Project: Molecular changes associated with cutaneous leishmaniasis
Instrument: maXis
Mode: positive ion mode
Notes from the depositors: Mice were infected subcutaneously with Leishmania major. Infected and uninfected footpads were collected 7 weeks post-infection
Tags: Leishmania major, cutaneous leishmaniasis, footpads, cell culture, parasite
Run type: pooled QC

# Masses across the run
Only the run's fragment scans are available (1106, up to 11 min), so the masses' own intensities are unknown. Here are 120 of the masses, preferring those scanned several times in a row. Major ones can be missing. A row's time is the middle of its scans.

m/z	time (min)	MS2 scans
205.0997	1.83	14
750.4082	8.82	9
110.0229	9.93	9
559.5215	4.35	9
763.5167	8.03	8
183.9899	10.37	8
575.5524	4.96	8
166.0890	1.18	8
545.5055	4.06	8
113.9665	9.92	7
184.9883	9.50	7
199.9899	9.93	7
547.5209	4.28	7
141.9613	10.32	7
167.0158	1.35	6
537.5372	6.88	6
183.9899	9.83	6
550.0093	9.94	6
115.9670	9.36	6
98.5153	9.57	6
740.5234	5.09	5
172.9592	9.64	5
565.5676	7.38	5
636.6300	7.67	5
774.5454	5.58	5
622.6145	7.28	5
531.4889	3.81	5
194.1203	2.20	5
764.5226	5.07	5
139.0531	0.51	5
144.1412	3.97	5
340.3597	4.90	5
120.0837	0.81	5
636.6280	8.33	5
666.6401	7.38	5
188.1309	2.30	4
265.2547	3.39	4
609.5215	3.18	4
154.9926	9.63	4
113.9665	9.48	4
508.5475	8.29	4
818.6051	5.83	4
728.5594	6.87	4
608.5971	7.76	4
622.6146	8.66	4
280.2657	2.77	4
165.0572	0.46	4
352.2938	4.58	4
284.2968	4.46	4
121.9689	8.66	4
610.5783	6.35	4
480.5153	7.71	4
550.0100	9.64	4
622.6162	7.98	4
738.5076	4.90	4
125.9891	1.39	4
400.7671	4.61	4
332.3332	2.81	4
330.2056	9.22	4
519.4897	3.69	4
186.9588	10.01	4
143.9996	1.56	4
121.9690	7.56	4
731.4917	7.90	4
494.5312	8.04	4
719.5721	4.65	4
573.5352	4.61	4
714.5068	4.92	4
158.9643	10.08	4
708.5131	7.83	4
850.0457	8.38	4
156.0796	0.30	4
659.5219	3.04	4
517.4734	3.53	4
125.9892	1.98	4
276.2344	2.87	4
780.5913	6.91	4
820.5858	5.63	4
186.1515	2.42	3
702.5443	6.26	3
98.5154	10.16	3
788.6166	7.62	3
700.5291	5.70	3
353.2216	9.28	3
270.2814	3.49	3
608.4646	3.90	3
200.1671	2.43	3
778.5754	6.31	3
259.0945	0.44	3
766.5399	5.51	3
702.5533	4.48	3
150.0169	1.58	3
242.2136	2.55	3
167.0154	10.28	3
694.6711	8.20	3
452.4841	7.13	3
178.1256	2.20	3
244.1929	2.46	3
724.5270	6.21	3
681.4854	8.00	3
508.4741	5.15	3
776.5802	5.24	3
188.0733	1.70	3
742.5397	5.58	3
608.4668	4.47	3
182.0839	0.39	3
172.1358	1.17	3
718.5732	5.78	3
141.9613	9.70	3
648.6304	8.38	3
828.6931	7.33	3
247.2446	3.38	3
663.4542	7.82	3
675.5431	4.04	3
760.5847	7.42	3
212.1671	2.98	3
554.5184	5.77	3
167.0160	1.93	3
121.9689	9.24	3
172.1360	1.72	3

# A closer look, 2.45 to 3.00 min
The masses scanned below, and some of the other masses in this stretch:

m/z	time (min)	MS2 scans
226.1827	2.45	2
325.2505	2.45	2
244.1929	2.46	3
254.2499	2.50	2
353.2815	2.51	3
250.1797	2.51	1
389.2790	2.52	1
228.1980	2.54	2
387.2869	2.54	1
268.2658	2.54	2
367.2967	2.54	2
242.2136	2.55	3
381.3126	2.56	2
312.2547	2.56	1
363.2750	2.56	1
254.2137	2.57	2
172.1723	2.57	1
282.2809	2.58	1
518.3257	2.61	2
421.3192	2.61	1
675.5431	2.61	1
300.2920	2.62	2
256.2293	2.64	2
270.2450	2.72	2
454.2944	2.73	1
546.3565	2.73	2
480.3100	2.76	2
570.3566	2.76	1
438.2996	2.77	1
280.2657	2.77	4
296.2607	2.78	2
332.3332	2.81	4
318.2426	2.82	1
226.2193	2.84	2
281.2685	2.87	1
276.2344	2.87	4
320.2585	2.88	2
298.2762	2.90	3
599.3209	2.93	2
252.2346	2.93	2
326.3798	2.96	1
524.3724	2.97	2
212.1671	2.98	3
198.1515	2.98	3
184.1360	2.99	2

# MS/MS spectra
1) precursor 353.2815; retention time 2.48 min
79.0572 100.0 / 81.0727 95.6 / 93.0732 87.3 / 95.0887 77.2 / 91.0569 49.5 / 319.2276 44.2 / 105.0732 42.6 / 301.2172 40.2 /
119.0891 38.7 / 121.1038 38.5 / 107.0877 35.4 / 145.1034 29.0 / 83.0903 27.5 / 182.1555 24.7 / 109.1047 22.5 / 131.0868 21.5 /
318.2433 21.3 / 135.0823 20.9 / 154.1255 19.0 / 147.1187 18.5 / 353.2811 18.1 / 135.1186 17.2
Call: Mass differences fit H2O + NH3 to 318.2433. Fragments with one fitting formula: 131.0868 C10H11+. No confident formula. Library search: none.

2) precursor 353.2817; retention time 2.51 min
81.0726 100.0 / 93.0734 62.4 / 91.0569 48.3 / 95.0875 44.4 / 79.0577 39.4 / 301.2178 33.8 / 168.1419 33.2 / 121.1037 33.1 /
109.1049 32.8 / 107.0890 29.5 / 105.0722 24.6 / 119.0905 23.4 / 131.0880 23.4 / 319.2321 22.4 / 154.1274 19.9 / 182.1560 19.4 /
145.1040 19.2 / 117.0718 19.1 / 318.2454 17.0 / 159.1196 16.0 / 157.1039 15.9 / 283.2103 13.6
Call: Mass differences fit H2O + NH3 to 318.2454. No confident formula. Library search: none.

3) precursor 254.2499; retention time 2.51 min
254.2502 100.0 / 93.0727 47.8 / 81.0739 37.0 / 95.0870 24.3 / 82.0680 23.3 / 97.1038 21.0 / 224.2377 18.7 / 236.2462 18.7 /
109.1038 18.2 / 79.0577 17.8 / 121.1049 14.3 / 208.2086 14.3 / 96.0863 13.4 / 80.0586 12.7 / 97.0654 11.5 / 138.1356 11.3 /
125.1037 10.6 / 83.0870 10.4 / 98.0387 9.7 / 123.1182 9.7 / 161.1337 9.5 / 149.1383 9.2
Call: Mass differences fit C2H6O to 208.2086. Fragments with one fitting formula: 123.1182 C9H15+. No confident formula. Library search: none.

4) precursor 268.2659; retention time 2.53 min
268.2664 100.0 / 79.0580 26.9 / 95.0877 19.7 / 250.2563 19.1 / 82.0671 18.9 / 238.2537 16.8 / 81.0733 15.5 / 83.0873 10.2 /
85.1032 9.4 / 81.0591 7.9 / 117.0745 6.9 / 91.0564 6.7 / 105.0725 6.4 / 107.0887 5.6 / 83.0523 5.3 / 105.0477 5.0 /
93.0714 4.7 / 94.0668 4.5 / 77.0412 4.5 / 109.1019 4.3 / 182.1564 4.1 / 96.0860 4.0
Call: Mass differences fit H2O to 250.2563. Fragments with one fitting formula: 109.1019 C8H13+. No confident formula. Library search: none.

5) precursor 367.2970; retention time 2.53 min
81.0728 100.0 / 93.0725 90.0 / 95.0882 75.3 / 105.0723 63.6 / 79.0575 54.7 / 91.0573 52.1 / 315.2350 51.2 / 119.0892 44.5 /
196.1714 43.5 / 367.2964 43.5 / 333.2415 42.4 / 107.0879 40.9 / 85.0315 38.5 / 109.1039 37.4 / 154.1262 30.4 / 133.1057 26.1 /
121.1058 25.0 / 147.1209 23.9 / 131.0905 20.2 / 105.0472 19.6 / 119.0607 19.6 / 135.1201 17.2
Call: No confident formula. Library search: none.

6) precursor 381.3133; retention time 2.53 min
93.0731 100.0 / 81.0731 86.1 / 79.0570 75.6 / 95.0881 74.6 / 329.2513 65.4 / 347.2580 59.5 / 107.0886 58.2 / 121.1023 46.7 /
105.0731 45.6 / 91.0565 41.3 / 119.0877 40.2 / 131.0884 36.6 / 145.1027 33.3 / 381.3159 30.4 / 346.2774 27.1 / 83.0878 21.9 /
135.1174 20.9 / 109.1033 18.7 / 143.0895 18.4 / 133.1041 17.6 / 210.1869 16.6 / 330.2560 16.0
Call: Best ion formula, uncertain: C22H41N2O3+. Much of the strong signal is not assigned to this ion.

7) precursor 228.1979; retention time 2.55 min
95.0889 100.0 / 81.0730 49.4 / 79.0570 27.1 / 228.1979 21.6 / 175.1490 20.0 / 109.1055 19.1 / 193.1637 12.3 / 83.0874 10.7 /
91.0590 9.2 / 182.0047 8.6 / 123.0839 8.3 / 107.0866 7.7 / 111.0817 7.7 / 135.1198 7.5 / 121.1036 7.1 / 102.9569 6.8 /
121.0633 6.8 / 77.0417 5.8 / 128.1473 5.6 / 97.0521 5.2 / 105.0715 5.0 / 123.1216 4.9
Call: Best ion formula, uncertain: C13H26NO2+. A better scan would help confirm this. Much of the strong signal is not assigned to this ion.

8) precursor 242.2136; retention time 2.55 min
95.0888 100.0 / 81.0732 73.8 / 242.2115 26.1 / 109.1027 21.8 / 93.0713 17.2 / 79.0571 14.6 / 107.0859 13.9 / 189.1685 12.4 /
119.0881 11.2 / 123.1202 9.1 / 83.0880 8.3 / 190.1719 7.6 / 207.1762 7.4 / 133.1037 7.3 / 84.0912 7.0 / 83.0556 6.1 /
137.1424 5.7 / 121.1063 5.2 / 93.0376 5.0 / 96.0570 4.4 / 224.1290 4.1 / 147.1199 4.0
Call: Composition C14H28NO2+; not identified further. Much of the strong signal is not assigned to this ion.

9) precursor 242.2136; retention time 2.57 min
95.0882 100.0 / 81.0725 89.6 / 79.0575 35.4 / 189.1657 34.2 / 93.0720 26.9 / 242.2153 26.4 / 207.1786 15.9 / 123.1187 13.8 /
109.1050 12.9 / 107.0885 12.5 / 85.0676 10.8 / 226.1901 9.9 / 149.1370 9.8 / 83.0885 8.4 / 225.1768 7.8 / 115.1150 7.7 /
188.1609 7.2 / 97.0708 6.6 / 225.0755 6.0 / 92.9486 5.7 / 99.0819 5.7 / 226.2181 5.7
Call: Best ion formula, uncertain: C14H28NO2+. The call may need more than this one scan. Much of the strong signal is not assigned to this ion.

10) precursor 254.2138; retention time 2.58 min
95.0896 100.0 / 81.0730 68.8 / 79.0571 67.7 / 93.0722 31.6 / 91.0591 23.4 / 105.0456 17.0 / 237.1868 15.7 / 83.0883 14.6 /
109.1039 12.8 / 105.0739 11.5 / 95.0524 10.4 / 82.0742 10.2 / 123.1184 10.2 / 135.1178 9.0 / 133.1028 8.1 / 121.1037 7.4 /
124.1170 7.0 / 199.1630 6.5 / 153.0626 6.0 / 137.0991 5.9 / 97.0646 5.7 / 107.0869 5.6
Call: Best ion formula, uncertain: C15H28NO2+. A better scan would help confirm this. Much of the strong signal is not assigned to this ion.

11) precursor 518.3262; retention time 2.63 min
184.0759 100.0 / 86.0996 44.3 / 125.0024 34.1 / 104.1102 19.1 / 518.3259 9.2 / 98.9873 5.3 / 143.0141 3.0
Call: C26H49NO7P+; most likely C26H48NO7P as [M+H]+. No structure assigned. Class: Glycerophospholipids.
Annotated peaks: 184.0759 = C12H10NO+; 518.3259 = precursor

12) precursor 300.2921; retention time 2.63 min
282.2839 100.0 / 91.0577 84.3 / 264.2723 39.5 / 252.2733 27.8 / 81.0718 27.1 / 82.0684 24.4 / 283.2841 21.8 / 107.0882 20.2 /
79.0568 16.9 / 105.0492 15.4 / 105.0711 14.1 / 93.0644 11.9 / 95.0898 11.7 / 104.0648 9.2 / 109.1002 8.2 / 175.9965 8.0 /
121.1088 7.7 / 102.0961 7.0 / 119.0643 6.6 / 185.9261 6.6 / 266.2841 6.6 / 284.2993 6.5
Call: Composition C18H38NO2+; not identified further. A better scan would help confirm this. Much of the strong signal is not assigned to this ion.

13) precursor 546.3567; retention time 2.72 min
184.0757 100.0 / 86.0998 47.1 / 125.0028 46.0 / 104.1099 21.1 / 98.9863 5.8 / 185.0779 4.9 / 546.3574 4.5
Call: A weak lead: LPC 20:3, C28H52NO7P, [M+H]+.
Annotated peaks: 184.0757 = C12H10NO+; 546.3574 = precursor

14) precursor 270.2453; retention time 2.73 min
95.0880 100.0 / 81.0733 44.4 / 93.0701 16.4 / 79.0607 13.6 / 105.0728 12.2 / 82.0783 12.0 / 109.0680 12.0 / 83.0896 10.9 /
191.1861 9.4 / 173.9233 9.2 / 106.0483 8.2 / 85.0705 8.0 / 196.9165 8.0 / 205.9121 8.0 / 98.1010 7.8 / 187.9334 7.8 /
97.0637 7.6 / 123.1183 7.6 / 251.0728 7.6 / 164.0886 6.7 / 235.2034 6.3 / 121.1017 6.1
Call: Fragments with one fitting formula: 123.1183 C9H15+. No confident formula. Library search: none.

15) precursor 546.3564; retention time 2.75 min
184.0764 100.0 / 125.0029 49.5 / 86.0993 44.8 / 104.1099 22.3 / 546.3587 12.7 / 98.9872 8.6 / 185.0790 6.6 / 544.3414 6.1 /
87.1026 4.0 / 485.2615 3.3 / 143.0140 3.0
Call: A weak lead: LPC 20:3, C28H52NO7P, [M+H]+.
Annotated peaks: 184.0764 = C12H10NO+; 546.3587 = precursor

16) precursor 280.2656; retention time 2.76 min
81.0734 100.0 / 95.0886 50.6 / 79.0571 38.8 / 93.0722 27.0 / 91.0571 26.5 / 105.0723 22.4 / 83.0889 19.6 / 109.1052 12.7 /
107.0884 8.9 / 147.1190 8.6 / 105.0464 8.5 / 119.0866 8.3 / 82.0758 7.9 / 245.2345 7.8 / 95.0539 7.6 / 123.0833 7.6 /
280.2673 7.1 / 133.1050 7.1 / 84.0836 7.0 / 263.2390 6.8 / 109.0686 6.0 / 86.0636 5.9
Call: Best ion formula, uncertain: C18H34NO+. A better scan would help confirm this. Much of the strong signal is not assigned to this ion.

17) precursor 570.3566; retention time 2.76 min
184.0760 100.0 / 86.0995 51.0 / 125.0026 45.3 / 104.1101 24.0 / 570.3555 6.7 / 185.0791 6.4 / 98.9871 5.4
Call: Probably LPC 22:5, C30H52NO7P, as [M+H]+. Another ion of the same compound would help confirm this.
Annotated peaks: 184.0760 = C12H10NO+; 570.3555 = precursor

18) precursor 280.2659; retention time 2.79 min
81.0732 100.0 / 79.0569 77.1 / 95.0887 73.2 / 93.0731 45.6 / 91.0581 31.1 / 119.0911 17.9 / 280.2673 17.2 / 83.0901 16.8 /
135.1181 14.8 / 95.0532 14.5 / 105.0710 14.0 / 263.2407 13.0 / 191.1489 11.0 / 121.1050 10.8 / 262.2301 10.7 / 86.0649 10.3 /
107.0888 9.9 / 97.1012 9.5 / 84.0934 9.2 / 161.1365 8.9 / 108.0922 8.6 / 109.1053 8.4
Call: Best ion formula, uncertain: C18H34NO+. A better scan would help confirm this. Much of the strong signal is not assigned to this ion.

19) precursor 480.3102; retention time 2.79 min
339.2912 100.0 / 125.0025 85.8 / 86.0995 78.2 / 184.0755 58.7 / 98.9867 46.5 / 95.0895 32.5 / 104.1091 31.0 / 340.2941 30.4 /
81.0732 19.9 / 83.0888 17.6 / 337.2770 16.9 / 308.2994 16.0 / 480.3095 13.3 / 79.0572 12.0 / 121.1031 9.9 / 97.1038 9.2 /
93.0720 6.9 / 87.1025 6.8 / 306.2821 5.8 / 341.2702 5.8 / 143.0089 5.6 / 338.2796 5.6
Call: Composition C23H47NO7P+; not identified further. Class: Glycerophospholipids. A better scan would help confirm this.
Annotated peaks: 184.0755 = C12H10NO+; 306.2821 = C20H36NO+; 337.2770 = C21H37O3+; 339.2912 = C21H39O3+; 341.2702 = C20H37O4+; 480.3095 = precursor

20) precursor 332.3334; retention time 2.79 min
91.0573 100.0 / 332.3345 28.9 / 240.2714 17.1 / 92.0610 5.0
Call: Best ion formula, uncertain: C23H42N+. A better scan would help confirm this. Much of the strong signal is not assigned to this ion.

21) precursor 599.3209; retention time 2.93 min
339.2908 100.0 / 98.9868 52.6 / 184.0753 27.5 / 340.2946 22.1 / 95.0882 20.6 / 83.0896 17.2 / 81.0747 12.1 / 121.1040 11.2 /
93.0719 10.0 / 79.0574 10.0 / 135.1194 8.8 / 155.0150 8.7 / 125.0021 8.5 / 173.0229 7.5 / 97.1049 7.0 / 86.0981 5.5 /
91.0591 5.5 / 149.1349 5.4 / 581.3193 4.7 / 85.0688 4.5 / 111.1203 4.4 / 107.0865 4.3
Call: Composition C27H52O12P+; not identified further. A better scan would help confirm this. Much of the strong signal is not assigned to this ion.

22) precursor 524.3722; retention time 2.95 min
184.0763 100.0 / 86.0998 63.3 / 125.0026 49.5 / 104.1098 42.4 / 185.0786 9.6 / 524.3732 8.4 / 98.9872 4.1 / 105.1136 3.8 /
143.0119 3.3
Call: Composition C26H55NO7P+; not identified further. A better scan would help confirm this.
Annotated peaks: 184.0763 = C12H10NO+; 524.3732 = precursor

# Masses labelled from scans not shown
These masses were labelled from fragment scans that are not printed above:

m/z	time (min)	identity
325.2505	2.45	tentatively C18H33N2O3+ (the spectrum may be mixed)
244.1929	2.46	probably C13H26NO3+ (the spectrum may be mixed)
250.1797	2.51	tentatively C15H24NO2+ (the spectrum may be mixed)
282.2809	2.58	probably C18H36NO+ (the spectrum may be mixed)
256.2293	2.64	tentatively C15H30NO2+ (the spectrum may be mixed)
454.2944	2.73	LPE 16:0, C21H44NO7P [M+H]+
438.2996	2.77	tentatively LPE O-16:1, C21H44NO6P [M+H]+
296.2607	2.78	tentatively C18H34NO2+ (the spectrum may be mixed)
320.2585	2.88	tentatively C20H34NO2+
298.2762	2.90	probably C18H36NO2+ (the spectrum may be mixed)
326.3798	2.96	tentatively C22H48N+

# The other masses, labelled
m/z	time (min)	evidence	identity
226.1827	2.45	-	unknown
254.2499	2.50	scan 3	unknown
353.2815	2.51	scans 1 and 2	unknown
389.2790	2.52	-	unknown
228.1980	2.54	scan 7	tentatively C13H26NO2+ (the spectrum may be mixed)
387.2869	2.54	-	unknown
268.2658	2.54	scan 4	unknown
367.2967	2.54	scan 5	unknown
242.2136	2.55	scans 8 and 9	probably C14H28NO2+ (the spectrum may be mixed)
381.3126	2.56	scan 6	tentatively C22H41N2O3+ (the spectrum may be mixed)
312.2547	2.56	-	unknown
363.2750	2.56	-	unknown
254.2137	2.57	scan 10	tentatively C15H28NO2+ (the spectrum may be mixed)
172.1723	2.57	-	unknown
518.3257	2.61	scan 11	probably C26H48NO7P [M+H]+
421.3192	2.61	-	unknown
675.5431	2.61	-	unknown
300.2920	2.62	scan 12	probably C18H38NO2+ (the spectrum may be mixed)
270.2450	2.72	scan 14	unknown
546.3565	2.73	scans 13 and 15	tentatively LPC 20:3, C28H52NO7P [M+H]+
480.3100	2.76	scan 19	probably C23H47NO7P+
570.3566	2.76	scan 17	likely LPC 22:5, C30H52NO7P [M+H]+
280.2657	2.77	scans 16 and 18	tentatively C18H34NO+ (the spectrum may be mixed)
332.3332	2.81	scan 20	tentatively C23H42N+ (the spectrum may be mixed)
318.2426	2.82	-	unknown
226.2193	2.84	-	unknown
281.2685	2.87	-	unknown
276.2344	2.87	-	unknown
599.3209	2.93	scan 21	probably C27H52O12P+ (the spectrum may be mixed)
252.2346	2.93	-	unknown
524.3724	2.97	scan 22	probably C26H55NO7P+
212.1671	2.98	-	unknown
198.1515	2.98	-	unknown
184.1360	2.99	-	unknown